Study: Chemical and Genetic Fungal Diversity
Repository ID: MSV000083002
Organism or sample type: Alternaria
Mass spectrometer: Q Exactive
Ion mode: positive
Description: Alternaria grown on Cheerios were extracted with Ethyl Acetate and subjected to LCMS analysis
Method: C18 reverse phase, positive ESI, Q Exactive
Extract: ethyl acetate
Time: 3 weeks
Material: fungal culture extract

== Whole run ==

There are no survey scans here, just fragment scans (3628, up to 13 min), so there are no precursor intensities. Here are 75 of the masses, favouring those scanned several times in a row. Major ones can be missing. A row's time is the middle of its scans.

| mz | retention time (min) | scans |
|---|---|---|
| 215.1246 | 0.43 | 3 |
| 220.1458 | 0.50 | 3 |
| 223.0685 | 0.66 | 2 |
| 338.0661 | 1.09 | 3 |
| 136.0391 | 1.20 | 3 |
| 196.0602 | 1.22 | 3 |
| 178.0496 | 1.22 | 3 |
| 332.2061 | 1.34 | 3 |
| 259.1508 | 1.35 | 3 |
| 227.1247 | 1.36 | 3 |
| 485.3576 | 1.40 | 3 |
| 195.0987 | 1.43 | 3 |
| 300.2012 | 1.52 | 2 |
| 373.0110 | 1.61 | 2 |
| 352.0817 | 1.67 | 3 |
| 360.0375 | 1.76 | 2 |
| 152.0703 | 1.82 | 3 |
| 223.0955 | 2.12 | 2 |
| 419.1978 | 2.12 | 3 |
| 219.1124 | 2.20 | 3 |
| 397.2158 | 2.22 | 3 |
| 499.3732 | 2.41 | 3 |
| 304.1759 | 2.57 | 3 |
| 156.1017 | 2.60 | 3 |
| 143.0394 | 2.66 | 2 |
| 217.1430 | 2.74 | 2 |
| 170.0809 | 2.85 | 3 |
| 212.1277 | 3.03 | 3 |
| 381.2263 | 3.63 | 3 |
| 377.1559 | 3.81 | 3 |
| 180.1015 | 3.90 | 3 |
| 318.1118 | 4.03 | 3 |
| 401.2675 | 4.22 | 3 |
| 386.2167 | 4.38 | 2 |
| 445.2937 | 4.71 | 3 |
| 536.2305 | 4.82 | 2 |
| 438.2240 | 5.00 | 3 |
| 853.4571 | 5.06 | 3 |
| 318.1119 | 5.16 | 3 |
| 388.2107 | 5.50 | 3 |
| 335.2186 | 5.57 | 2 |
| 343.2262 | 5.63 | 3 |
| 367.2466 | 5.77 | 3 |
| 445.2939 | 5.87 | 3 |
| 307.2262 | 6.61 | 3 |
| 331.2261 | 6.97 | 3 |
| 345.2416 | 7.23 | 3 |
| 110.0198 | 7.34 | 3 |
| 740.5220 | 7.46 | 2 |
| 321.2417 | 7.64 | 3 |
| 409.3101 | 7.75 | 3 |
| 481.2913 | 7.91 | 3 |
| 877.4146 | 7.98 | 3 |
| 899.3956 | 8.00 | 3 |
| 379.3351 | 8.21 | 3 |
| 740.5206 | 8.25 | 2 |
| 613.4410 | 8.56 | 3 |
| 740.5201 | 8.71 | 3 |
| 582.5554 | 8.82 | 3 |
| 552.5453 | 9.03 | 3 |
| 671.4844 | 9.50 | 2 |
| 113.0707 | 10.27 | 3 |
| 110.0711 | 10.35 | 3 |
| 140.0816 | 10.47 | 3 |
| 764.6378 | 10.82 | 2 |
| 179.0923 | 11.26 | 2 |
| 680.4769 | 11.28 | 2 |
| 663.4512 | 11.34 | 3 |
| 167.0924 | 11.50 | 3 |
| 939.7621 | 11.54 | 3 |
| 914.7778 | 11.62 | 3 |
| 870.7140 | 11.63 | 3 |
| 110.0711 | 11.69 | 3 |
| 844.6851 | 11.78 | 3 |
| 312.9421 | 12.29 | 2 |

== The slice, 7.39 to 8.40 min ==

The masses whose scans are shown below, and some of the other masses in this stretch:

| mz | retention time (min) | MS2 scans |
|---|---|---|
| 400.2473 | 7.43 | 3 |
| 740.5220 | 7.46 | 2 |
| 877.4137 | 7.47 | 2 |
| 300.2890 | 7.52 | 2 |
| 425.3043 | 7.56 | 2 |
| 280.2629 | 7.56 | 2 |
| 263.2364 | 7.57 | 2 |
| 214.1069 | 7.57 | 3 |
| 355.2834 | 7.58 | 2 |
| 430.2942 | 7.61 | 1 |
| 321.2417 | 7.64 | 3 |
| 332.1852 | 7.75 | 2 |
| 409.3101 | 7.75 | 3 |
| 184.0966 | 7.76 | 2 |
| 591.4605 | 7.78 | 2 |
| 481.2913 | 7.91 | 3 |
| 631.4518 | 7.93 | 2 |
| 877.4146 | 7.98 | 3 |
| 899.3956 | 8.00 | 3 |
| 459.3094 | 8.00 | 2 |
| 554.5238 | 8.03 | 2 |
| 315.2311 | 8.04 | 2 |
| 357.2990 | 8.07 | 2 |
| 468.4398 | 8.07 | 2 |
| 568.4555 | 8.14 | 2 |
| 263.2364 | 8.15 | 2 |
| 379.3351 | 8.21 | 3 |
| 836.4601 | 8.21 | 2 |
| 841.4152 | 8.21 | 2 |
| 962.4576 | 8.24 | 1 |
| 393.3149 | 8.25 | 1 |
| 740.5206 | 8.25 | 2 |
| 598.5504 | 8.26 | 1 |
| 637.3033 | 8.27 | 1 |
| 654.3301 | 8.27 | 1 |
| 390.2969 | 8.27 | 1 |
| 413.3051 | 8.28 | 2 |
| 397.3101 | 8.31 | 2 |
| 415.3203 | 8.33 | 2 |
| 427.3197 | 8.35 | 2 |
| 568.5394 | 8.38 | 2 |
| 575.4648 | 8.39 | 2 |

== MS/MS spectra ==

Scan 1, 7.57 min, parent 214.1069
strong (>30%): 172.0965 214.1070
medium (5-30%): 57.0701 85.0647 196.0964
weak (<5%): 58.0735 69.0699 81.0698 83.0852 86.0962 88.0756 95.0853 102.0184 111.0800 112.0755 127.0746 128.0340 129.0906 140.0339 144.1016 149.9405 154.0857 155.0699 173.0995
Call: Composition C10H16NO4+; not identified further. (p = 1.00).
Annotated peaks: m/z 57.0701 C4H9+ (C6H7NO4 lost) | m/z 85.0647 C5H9O+ (C5H7NO3 lost) | m/z 86.0962 C5H12N+ (C5H4O4 lost) | m/z 172.0965 C8H14NO3+ (C2H2O lost) | m/z 196.0964 C10H14NO3+ (H2O lost) | m/z 214.1070 C10H16NO4+ (precursor)

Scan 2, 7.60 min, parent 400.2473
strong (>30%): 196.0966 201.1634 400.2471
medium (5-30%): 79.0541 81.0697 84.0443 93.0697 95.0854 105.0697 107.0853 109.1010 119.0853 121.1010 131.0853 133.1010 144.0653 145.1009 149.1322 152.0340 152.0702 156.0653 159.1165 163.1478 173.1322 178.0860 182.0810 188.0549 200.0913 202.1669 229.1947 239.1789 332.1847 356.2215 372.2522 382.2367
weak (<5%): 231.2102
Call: Level 3: C24H33NO4 | [M+H]+ | Altersetin or isomer | CC=CC=CC1C=CC2CC(C)CCC2C1(C)C(O)=C1C(=O)C(C(C)O)N=C1O Could also be CC=CC=CC1C=CC2CC(C)CCC2C1(C)C(=O)c1c(O)[nH]c(C(C)O)c1O. Belongs to Pyrrolines.
Annotated peaks: m/z 79.0541 C6H7+ | m/z 81.0697 C6H9+ | m/z 84.0443 C4H6NO+ | m/z 93.0697 C7H9+ | m/z 95.0854 C7H11+ | m/z 105.0697 C8H9+ | m/z 107.0853 C8H11+ | m/z 109.1010 C8H13+ | m/z 119.0853 C9H11+ | m/z 131.0853 C10H11+ | m/z 133.1010 C10H13+ | m/z 145.1009 C11H13+ | m/z 152.0340 C7H6NO3+ | m/z 152.0702 C8H10NO2+ | m/z 156.0653 C7H10NO3+ | m/z 159.1165 C12H15+ | m/z 163.1478 C12H19+ | m/z 173.1322 C13H17+ | m/z 178.0860 C10H12NO2+ | m/z 182.0810 C9H12NO3+ | m/z 196.0966 C10H14NO3+ | m/z 201.1634 C15H21+ (C9H13NO4 lost) | m/z 332.1847 C19H26NO4+ (C5H8 lost) | m/z 382.2367 C24H32NO3+ (H2O lost) | m/z 400.2471 C24H34NO4+ (precursor)

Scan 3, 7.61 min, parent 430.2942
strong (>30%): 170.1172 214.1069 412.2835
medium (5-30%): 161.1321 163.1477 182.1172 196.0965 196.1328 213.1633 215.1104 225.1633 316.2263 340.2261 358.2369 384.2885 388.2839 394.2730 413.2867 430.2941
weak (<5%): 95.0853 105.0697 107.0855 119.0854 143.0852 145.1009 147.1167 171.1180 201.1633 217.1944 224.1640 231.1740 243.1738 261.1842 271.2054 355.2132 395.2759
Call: [M+H]+ of C26H39NO4; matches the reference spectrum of CCC(C)c1c(O)c(C(=O)C2C3C(C)CC(C)CC3C=CC2C2(C)OC2C)c(O)n1C. Isomers are not excluded.
Annotated peaks: m/z 95.0853 C7H11+ | m/z 105.0697 C8H9+ | m/z 107.0855 C8H11+ | m/z 119.0854 C9H11+ | m/z 143.0852 C11H11+ | m/z 145.1009 C11H13+ | m/z 147.1167 C11H15+ | m/z 161.1321 C12H17+ | m/z 163.1477 C12H19+ | m/z 170.1172 C9H16NO2+ (piece *c1c(O)c(C(C)CC)n(C)c1O) | m/z 182.1172 C10H16NO2+ | m/z 196.0965 C10H14NO3+ (piece *C(=O)c1c(O)c(C(C)CC)n(C)c1O) | m/z 196.1328 C11H18NO2+ | m/z 201.1633 C15H21+ | m/z 213.1633 C16H21+ | m/z 214.1069 C10H16NO4+ | m/z 217.1944 C16H25+ | m/z 224.1640 C13H22NO2+ | m/z 225.1633 C17H21+ | m/z 231.1740 C16H23O+ (C10H17NO3 lost) | m/z 243.1738 C17H23O+ (C9H17NO3 lost) | m/z 261.1842 C17H25O2+ (piece *C(=O)C1C2C(C)CC(C)CC2C=CC1C1(C)OC1C) | m/z 316.2263 C20H30NO2+ (C6H10O2 lost) | m/z 340.2261 C22H30NO2+ (C4H10O2 lost) | m/z 358.2369 C22H32NO3+ (piece *C1C=CC2CC(C)CC(C)C2C1C(=O)c1c(O)c(C(C)CC)n(C)c1O) | m/z 384.2885 C25H38NO2+ (CH2O2 lost) | m/z 388.2839 C24H38NO3+ (C2H2O lost) | m/z 394.2730 C26H36NO2+ (2 H2O lost) | m/z 412.2835 C26H38NO3+ (H2O lost) | m/z 430.2941 C26H40NO4+ (precursor)

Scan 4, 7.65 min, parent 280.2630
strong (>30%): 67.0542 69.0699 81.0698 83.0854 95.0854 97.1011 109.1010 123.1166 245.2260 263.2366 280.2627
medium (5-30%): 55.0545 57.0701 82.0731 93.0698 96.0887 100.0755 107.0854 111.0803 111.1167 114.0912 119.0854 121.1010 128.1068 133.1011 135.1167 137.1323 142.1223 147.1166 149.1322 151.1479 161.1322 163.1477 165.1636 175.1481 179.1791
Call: Composition C18H34NO+; not identified further. (p = 1.00). Likely class: Fatty Acyls.
Annotated peaks: m/z 55.0545 C4H7+ | m/z 57.0701 C4H9+ | m/z 67.0542 C5H7+ | m/z 69.0699 C5H9+ | m/z 81.0698 C6H9+ (C12H25NO lost) | m/z 83.0854 C6H11+ (C12H23NO lost) | m/z 93.0698 C7H9+ (C11H25NO lost) | m/z 95.0854 C7H11+ (C11H23NO lost) | m/z 97.1011 C7H13+ (C11H21NO lost) | m/z 100.0755 C5H10NO+ (C13H24 lost) | m/z 107.0854 C8H11+ (C10H23NO lost) | m/z 109.1010 C8H13+ (C10H21NO lost) | m/z 111.0803 C7H11O+ (C11H23N lost) | m/z 111.1167 C8H15+ (C10H19NO lost) | m/z 114.0912 C6H12NO+ (C12H22 lost) | m/z 119.0854 C9H11+ | m/z 123.1166 C9H15+ (C9H19NO lost) | m/z 128.1068 C7H14NO+ (C11H20 lost) | m/z 133.1011 C10H13+ | m/z 135.1167 C10H15+ (C8H19NO lost) | m/z 137.1323 C10H17+ (C8H17NO lost) | m/z 142.1223 C8H16NO+ (C10H18 lost) | m/z 147.1166 C11H15+ | m/z 149.1322 C11H17+ (C7H17NO lost) | m/z 151.1479 C11H19+ (C7H15NO lost) | m/z 163.1477 C12H19+ (C6H15NO lost) | m/z 165.1636 C12H21+ (C6H13NO lost) | m/z 179.1791 C13H23+ (C5H11NO lost) | m/z 245.2260 C18H29+ (H2O + NH3 lost) | m/z 263.2366 C18H31O+ (NH3 lost) | m/z 280.2627 C18H34NO+ (precursor)

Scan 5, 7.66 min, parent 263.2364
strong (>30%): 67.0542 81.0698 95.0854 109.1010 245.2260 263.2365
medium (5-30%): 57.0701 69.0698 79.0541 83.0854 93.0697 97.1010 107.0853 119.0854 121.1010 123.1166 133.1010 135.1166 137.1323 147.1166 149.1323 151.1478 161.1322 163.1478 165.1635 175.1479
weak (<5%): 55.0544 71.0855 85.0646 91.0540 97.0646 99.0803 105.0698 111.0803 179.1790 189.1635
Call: Composition C18H31O+; not identified further. (p = 1.00). Likely class: Fatty Acyls.
Annotated peaks: m/z 55.0544 C4H7+ | m/z 57.0701 C4H9+ | m/z 67.0542 C5H7+ (C13H24O lost) | m/z 69.0698 C5H9+ (C13H22O lost) | m/z 71.0855 C5H11+ (C13H20O lost) | m/z 79.0541 C6H7+ (C12H24O lost) | m/z 81.0698 C6H9+ (C12H22O lost) | m/z 83.0854 C6H11+ (C12H20O lost) | m/z 85.0646 C5H9O+ (C13H22 lost) | m/z 91.0540 C7H7+ (C11H24O lost) | m/z 93.0697 C7H9+ (C11H22O lost) | m/z 95.0854 C7H11+ (C11H20O lost) | m/z 97.0646 C6H9O+ (C12H22 lost) | m/z 97.1010 C7H13+ (C11H18O lost) | m/z 99.0803 C6H11O+ (C12H20 lost) | m/z 105.0698 C8H9+ (C10H22O lost) | m/z 107.0853 C8H11+ (C10H20O lost) | m/z 109.1010 C8H13+ (C10H18O lost) | m/z 111.0803 C7H11O+ (C11H20 lost) | m/z 119.0854 C9H11+ (C9H20O lost) | m/z 123.1166 C9H15+ (C9H16O lost) | m/z 133.1010 C10H13+ (C8H18O lost) | m/z 135.1166 C10H15+ (C8H16O lost) | m/z 137.1323 C10H17+ (C8H14O lost) | m/z 147.1166 C11H15+ (C7H16O lost) | m/z 149.1323 C11H17+ (C7H14O lost) | m/z 151.1478 C11H19+ (C7H12O lost) | m/z 161.1322 C12H17+ (C6H14O lost) | m/z 163.1478 C12H19+ (C6H12O lost) | m/z 165.1635 C12H21+ (C6H10O lost) | m/z 175.1479 C13H19+ (C5H12O lost) | m/z 179.1790 C13H23+ (C5H8O lost) | m/z 189.1635 C14H21+ (C4H10O lost) | m/z 245.2260 C18H29+ (H2O lost) | m/z 263.2365 C18H31O+ (precursor)

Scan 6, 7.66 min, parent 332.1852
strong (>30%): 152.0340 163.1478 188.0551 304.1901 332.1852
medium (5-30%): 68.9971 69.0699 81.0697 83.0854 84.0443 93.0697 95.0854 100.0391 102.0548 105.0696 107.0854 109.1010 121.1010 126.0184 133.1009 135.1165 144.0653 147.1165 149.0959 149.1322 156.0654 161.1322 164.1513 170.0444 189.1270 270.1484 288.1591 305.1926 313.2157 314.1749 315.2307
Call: Composition C19H26NO4+; not identified further. (p = 1.00).
Annotated peaks: m/z 68.9971 C3HO2+ | m/z 69.0699 C5H9+ | m/z 81.0697 C6H9+ | m/z 83.0854 C6H11+ | m/z 84.0443 C4H6NO+ | m/z 93.0697 C7H9+ | m/z 95.0854 C7H11+ | m/z 100.0391 C4H6NO2+ | m/z 102.0548 C4H8NO2+ | m/z 105.0696 C8H9+ | m/z 107.0854 C8H11+ | m/z 109.1010 C8H13+ | m/z 126.0184 C5H4NO3+ | m/z 133.1009 C10H13+ (C9H13NO4 lost) | m/z 135.1165 C10H15+ (C9H11NO4 lost) | m/z 144.0653 C6H10NO3+ (C13H16O lost) | m/z 147.1165 C11H15+ (C8H11NO4 lost) | m/z 149.0959 C10H13O+ (C9H13NO3 lost) | m/z 149.1322 C11H17+ (C8H9NO4 lost) | m/z 152.0340 C7H6NO3+ (C12H20O lost) | m/z 156.0654 C7H10NO3+ (C12H16O lost) | m/z 161.1322 C12H17+ (C7H9NO4 lost) | m/z 163.1478 C12H19+ (C7H7NO4 lost) | m/z 170.0444 C7H8NO4+ (C12H18 lost) | m/z 189.1270 C13H17O+ (C6H9NO3 lost) | m/z 270.1484 C17H20NO2+ (C2H6O2 lost) | m/z 288.1591 C17H22NO3+ (C2H4O lost) | m/z 304.1901 C18H26NO3+ (CO lost) | m/z 314.1749 C19H24NO3+ (H2O lost) | m/z 332.1852 C19H26NO4+ (precursor)

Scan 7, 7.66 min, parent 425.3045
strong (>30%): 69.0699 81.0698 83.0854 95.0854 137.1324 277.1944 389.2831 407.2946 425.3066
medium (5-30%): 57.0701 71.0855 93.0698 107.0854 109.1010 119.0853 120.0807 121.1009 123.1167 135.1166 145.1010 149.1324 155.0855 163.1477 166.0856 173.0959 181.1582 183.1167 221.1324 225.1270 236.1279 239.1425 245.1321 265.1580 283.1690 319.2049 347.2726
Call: Formula only (level 4): ion C28H41O3+; adduct uncertain.
Annotated peaks: m/z 57.0701 C4H9+ | m/z 69.0699 C5H9+ | m/z 71.0855 C5H11+ | m/z 81.0698 C6H9+ | m/z 83.0854 C6H11+ | m/z 93.0698 C7H9+ | m/z 95.0854 C7H11+ | m/z 107.0854 C8H11+ | m/z 109.1010 C8H13+ | m/z 119.0853 C9H11+ | m/z 123.1167 C9H15+ | m/z 135.1166 C10H15+ | m/z 137.1324 C10H17+ | m/z 145.1010 C11H13+ | m/z 149.1324 C11H17+ | m/z 155.0855 C12H11+ | m/z 163.1477 C12H19+ | m/z 173.0959 C12H13O+ | m/z 181.1582 C12H21O+ | m/z 183.1167 C14H15+ | m/z 221.1324 C17H17+ | m/z 225.1270 C16H17O+ | m/z 239.1425 C17H19O+ (C11H22O2 lost) | m/z 265.1580 C19H21O+ (C9H20O2 lost) | m/z 277.1944 C21H25+ (C7H16O3 lost) | m/z 283.1690 C19H23O2+ (C9H18O lost) | m/z 347.2726 C26H35+ (C2H6O3 lost) | m/z 389.2831 C28H37O+ (2 H2O lost) | m/z 407.2946 C28H39O2+ (H2O lost) | m/z 425.3066 C28H41O3+ (precursor)

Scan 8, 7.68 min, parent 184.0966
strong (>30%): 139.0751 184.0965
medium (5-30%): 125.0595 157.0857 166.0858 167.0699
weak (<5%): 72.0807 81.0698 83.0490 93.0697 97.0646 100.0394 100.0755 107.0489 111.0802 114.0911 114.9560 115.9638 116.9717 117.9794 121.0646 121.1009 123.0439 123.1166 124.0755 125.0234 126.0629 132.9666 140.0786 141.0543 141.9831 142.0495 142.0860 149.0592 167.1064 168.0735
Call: C9H14NO3+; most likely C9H13NO3 as [M+H]+. No structure assigned. (p = 0.92).
Candidates for C9H13NO3 [M+H]+, with the chance of each: 3-Aipta, CC(=O)C1=C(O)C(C(C)C)NC1=O: 15% | something else: 85%
Annotated peaks: m/z 72.0807 C4H10N+ (C5H4O3 lost) | m/z 81.0698 C6H9+ (C3H5NO3 lost) | m/z 83.0490 C5H7O+ (C4H7NO2 lost) | m/z 97.0646 C6H9O+ (C3H5NO2 lost) | m/z 111.0802 C7H11O+ (C2H3NO2 lost) | m/z 121.0646 C8H9O+ (CH5NO2 lost) | m/z 124.0755 C7H10NO+ (C2H4O2 lost) | m/z 125.0595 C7H9O2+ (C2H5NO lost) | m/z 139.0751 C8H11O2+ (CH3NO lost) | m/z 141.0543 C7H9O3+ (C2H5N lost) | m/z 142.0495 C6H8NO3+ (C3H6 lost) | m/z 142.0860 C7H12NO2+ (C2H2O lost) | m/z 157.0857 C8H13O3+ (HCN lost) | m/z 166.0858 C9H12NO2+ (H2O lost) | m/z 167.0699 C9H11O3+ (NH3 lost) | m/z 184.0965 C9H14NO3+ (precursor)

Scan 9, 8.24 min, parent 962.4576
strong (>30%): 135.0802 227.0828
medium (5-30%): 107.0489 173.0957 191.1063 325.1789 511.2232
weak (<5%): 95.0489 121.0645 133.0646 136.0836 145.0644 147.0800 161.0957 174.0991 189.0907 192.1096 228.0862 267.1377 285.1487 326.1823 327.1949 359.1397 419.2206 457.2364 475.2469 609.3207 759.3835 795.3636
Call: By mass alone: 135.0802 C9H11O+, 107.0489 C7H7O+.

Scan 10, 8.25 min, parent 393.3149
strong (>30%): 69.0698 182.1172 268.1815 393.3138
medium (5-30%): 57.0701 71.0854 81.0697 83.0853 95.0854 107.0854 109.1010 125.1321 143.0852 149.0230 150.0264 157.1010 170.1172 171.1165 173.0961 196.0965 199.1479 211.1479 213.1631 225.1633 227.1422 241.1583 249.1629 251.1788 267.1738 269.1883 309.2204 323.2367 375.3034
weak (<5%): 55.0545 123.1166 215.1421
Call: Composition C28H41O+; not identified further. This scan alone may not settle the call. (p = 0.90).
Annotated peaks: m/z 55.0545 C4H7+ | m/z 57.0701 C4H9+ | m/z 69.0698 C5H9+ | m/z 71.0854 C5H11+ | m/z 81.0697 C6H9+ | m/z 83.0853 C6H11+ | m/z 95.0854 C7H11+ | m/z 107.0854 C8H11+ | m/z 109.1010 C8H13+ | m/z 123.1166 C9H15+ | m/z 125.1321 C9H17+ | m/z 143.0852 C11H11+ | m/z 157.1010 C12H13+ | m/z 171.1165 C13H15+ | m/z 173.0961 C12H13O+ | m/z 199.1479 C15H19+ (C13H22O lost) | m/z 211.1479 C16H19+ (C12H22O lost) | m/z 213.1631 C16H21+ (C12H20O lost) | m/z 215.1421 C15H19O+ (C13H22 lost) | m/z 225.1633 C17H21+ (C11H20O lost) | m/z 227.1422 C16H19O+ (C12H22 lost) | m/z 241.1583 C17H21O+ (C11H20 lost) | m/z 249.1629 C19H21+ (C9H20O lost) | m/z 251.1788 C19H23+ (C9H18O lost) | m/z 267.1738 C19H23O+ (C9H18 lost) | m/z 268.1815 C19H24O+• | m/z 309.2204 C22H29O+ (C6H12 lost) | m/z 323.2367 C23H31O+ (C5H10 lost) | m/z 375.3034 C28H39+ (H2O lost) | m/z 393.3138 C28H41O+ (precursor)

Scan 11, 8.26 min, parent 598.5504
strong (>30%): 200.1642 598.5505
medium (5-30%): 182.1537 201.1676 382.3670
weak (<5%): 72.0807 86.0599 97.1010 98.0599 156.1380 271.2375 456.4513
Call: Ion formula probably C35H72N3O4+. (p = 0.50).
Annotated peaks: m/z 182.1537 C11H20NO+ | m/z 200.1642 C11H22NO2+ | m/z 382.3670 C24H48NO2+ | m/z 598.5505 C35H72N3O4+ (precursor)

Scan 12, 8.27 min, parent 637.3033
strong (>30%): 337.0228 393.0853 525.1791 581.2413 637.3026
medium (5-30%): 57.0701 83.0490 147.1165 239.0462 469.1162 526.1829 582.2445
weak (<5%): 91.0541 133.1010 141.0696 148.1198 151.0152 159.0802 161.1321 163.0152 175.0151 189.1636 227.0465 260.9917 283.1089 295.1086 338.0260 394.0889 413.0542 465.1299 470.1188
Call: Ion formula probably C33H51O8P2+. (p = 0.58).
Candidates for C33H50O8P2 [M+H]+, with the chance of each: CC(C)(C)c1ccc(OP2(=O)OCC3(CO2)COP(=O)(Oc2ccc(C(C)(C)C)cc2C(C)(C)C)OC3)c(C(C)(C)C)c1: 47% | something else: 53%
Annotated peaks: m/z 57.0701 C4H9+ | m/z 83.0490 C5H7O+ | m/z 147.1165 C11H15+ | m/z 239.0462 C11H12O4P+ | m/z 337.0228 C11H15O8P2+ | m/z 393.0853 C15H23O8P2+ | m/z 469.1162 C21H27O8P2+ (C12H24 lost) | m/z 525.1791 C25H35O8P2+ (C8H16 lost) | m/z 581.2413 C29H43O8P2+ (C4H8 lost) | m/z 637.3026 C33H51O8P2+ (precursor)

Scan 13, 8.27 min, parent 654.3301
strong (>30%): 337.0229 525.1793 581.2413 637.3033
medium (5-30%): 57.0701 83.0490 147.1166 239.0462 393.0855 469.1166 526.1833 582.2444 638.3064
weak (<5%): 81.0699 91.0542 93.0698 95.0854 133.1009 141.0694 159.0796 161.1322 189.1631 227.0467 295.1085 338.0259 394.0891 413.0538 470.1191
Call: [M+NH4]+ of C33H50O8P2; best candidate, uncertain: CC(C)(C)c1ccc(OP2(=O)OCC3(CO2)COP(=O)(Oc2ccc(C(C)(C)C)cc2C(C)(C)C)OC3)c(C(C)(C)C)c1. (p = 0.65). Likely class: Organic phosphoric acids and derivatives.
Candidates for C33H50O8P2 [M+NH4]+, with the chance of each: CC(C)(C)c1ccc(OP2(=O)OCC3(CO2)COP(=O)(Oc2ccc(C(C)(C)C)cc2C(C)(C)C)OC3)c(C(C)(C)C)c1: 65% | something else: 35%
Annotated peaks: m/z 57.0701 C4H9+ | m/z 83.0490 C5H7O+ | m/z 147.1166 C11H15+ | m/z 239.0462 C11H12O4P+ | m/z 337.0229 C11H15O8P2+ | m/z 393.0855 C15H23O8P2+ | m/z 469.1166 C21H27O8P2+ (C12H27N lost) | m/z 525.1793 C25H35O8P2+ (C8H19N lost) | m/z 581.2413 C29H43O8P2+ (C4H11N lost) | m/z 637.3033 C33H51O8P2+ (NH3 lost)

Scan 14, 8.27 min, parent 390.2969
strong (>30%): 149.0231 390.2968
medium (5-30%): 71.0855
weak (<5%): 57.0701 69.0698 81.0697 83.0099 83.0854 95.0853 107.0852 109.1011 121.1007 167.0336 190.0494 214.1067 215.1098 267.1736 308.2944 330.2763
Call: Ion formula probably C22H41NNaO3+.

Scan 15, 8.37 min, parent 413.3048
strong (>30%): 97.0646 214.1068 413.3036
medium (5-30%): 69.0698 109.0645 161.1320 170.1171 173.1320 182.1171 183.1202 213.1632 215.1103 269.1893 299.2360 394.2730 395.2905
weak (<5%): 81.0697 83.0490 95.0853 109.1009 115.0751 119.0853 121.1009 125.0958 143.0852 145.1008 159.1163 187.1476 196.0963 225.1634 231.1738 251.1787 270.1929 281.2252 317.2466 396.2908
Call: Ion formula probably C27H41O3+. (p = 0.57).
Candidates for C27H40O3 [M+H]+, with the chance of each: spirost-4-en-3-one, CC1CCC2(OC1)OC1CC3C4CCC5=CC(=O)CCC5(C)C4CCC3(C)C1C2C: 44% | something else: 56%
Annotated peaks: m/z 69.0698 C5H9+ | m/z 81.0697 C6H9+ | m/z 83.0490 C5H7O+ | m/z 95.0853 C7H11+ | m/z 97.0646 C6H9O+ | m/z 109.0645 C7H9O+ | m/z 109.1009 C8H13+ | m/z 115.0751 C6H11O2+ | m/z 119.0853 C9H11+ | m/z 125.0958 C8H13O+ | m/z 143.0852 C11H11+ | m/z 145.1008 C11H13+ | m/z 159.1163 C12H15+ | m/z 161.1320 C12H17+ | m/z 173.1320 C13H17+ | m/z 187.1476 C14H19+ | m/z 213.1632 C16H21+ | m/z 225.1634 C17H21+ (C10H20O3 lost) | m/z 231.1738 C16H23O+ (C11H18O2 lost) | m/z 251.1787 C19H23+ (C8H18O3 lost) | m/z 269.1893 C19H25O+ (C8H16O2 lost) | m/z 281.2252 C21H29+ (C6H12O3 lost) | m/z 299.2360 C21H31O+ (C6H10O2 lost) | m/z 317.2466 C21H33O2+ (C6H8O lost) | m/z 413.3036 C27H41O3+ (precursor)

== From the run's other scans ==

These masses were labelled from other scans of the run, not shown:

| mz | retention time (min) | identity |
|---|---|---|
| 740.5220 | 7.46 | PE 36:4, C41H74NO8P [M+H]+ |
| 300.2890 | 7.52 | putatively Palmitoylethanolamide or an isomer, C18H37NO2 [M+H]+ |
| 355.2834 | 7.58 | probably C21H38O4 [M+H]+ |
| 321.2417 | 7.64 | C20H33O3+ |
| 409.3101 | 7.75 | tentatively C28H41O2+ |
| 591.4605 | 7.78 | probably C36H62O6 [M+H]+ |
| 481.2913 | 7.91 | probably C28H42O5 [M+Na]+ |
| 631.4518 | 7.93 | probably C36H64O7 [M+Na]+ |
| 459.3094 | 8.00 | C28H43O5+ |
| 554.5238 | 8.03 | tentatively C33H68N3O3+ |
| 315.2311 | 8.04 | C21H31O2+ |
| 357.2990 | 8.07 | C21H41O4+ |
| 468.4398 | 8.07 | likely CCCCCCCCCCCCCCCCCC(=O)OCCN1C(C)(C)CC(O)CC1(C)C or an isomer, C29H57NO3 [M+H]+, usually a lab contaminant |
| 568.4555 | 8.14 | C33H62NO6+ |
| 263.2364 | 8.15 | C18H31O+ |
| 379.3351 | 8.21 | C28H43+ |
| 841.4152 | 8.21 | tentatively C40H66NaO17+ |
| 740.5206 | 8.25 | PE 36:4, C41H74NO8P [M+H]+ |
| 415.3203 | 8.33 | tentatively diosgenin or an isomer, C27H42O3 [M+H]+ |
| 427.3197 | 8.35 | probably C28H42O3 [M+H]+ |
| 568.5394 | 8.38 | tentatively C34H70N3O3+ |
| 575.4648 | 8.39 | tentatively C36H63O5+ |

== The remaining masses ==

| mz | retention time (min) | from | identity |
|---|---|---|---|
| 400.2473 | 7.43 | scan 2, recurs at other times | tentatively Altersetin or an isomer, C24H33NO4 [M+H]+ (perhaps background, or a peak's tail) |
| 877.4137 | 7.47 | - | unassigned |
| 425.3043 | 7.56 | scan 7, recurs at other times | C28H41O3+ (perhaps background, or a peak's tail) |
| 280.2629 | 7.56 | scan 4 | C18H34NO+ |
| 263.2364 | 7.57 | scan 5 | C18H31O+ |
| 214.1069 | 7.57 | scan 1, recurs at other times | C10H16NO4+ (perhaps background, or a peak's tail) |
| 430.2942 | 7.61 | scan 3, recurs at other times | putatively CCC(C)c1c(O)c(C(=O)C2C3C(C)CC(C)CC3C=CC2C2(C)OC2C)c(O)n1C, C26H39NO4 [M+H]+ (perhaps background, or a peak's tail) |
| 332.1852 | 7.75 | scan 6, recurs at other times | C19H26NO4+ (perhaps background, or a peak's tail) |
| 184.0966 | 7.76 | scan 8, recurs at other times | probably C9H13NO3 [M+H]+ (perhaps background, or a peak's tail) |
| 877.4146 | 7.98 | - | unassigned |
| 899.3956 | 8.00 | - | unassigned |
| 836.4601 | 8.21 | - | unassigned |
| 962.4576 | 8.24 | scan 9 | unassigned |
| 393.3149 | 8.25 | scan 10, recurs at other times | probably C28H41O+ (perhaps background, or a peak's tail) |
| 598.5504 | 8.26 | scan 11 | tentatively C35H72N3O4+ |
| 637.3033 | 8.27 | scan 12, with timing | probably [M+H]+ of the molecule that gives 654.3301 (C33H50O8P2), usually a lab contaminant |
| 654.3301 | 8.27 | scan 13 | tentatively CC(C)(C)c1ccc(OP2(=O)OCC3(CO2)COP(=O)(Oc2ccc(C(C)(C)C)cc2C(C)(C)C)OC3)c(C(C)(C)C)c1, C33H50O8P2 [M+NH4]+, usually a lab contaminant |
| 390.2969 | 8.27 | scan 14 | tentatively C22H41NNaO3+ |
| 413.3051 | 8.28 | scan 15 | tentatively C27H41O3+ |
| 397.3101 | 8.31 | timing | probably [M+H-H2O]+ of the molecule that gives 415.3203 (tentatively diosgenin or an isomer) |

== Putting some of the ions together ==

- At 8.27 min, 2 masses probably come from one molecule, tentatively CC(C)(C)c1ccc(OP2(=O)OCC3(CO2)COP(=O)(Oc2ccc(C(C)(C)C)cc2C(C)(C)C)OC3)c(C(C)(C)C)c1 (C33H50O8P2), usually a lab contaminant: 654.3301 [M+NH4]+ and 637.3033 [M+H]+.
- At 8.33 min, 2 masses probably come from one molecule, tentatively diosgenin or an isomer (C27H42O3): 415.3203 [M+H]+ and 397.3101 [M+H-H2O]+.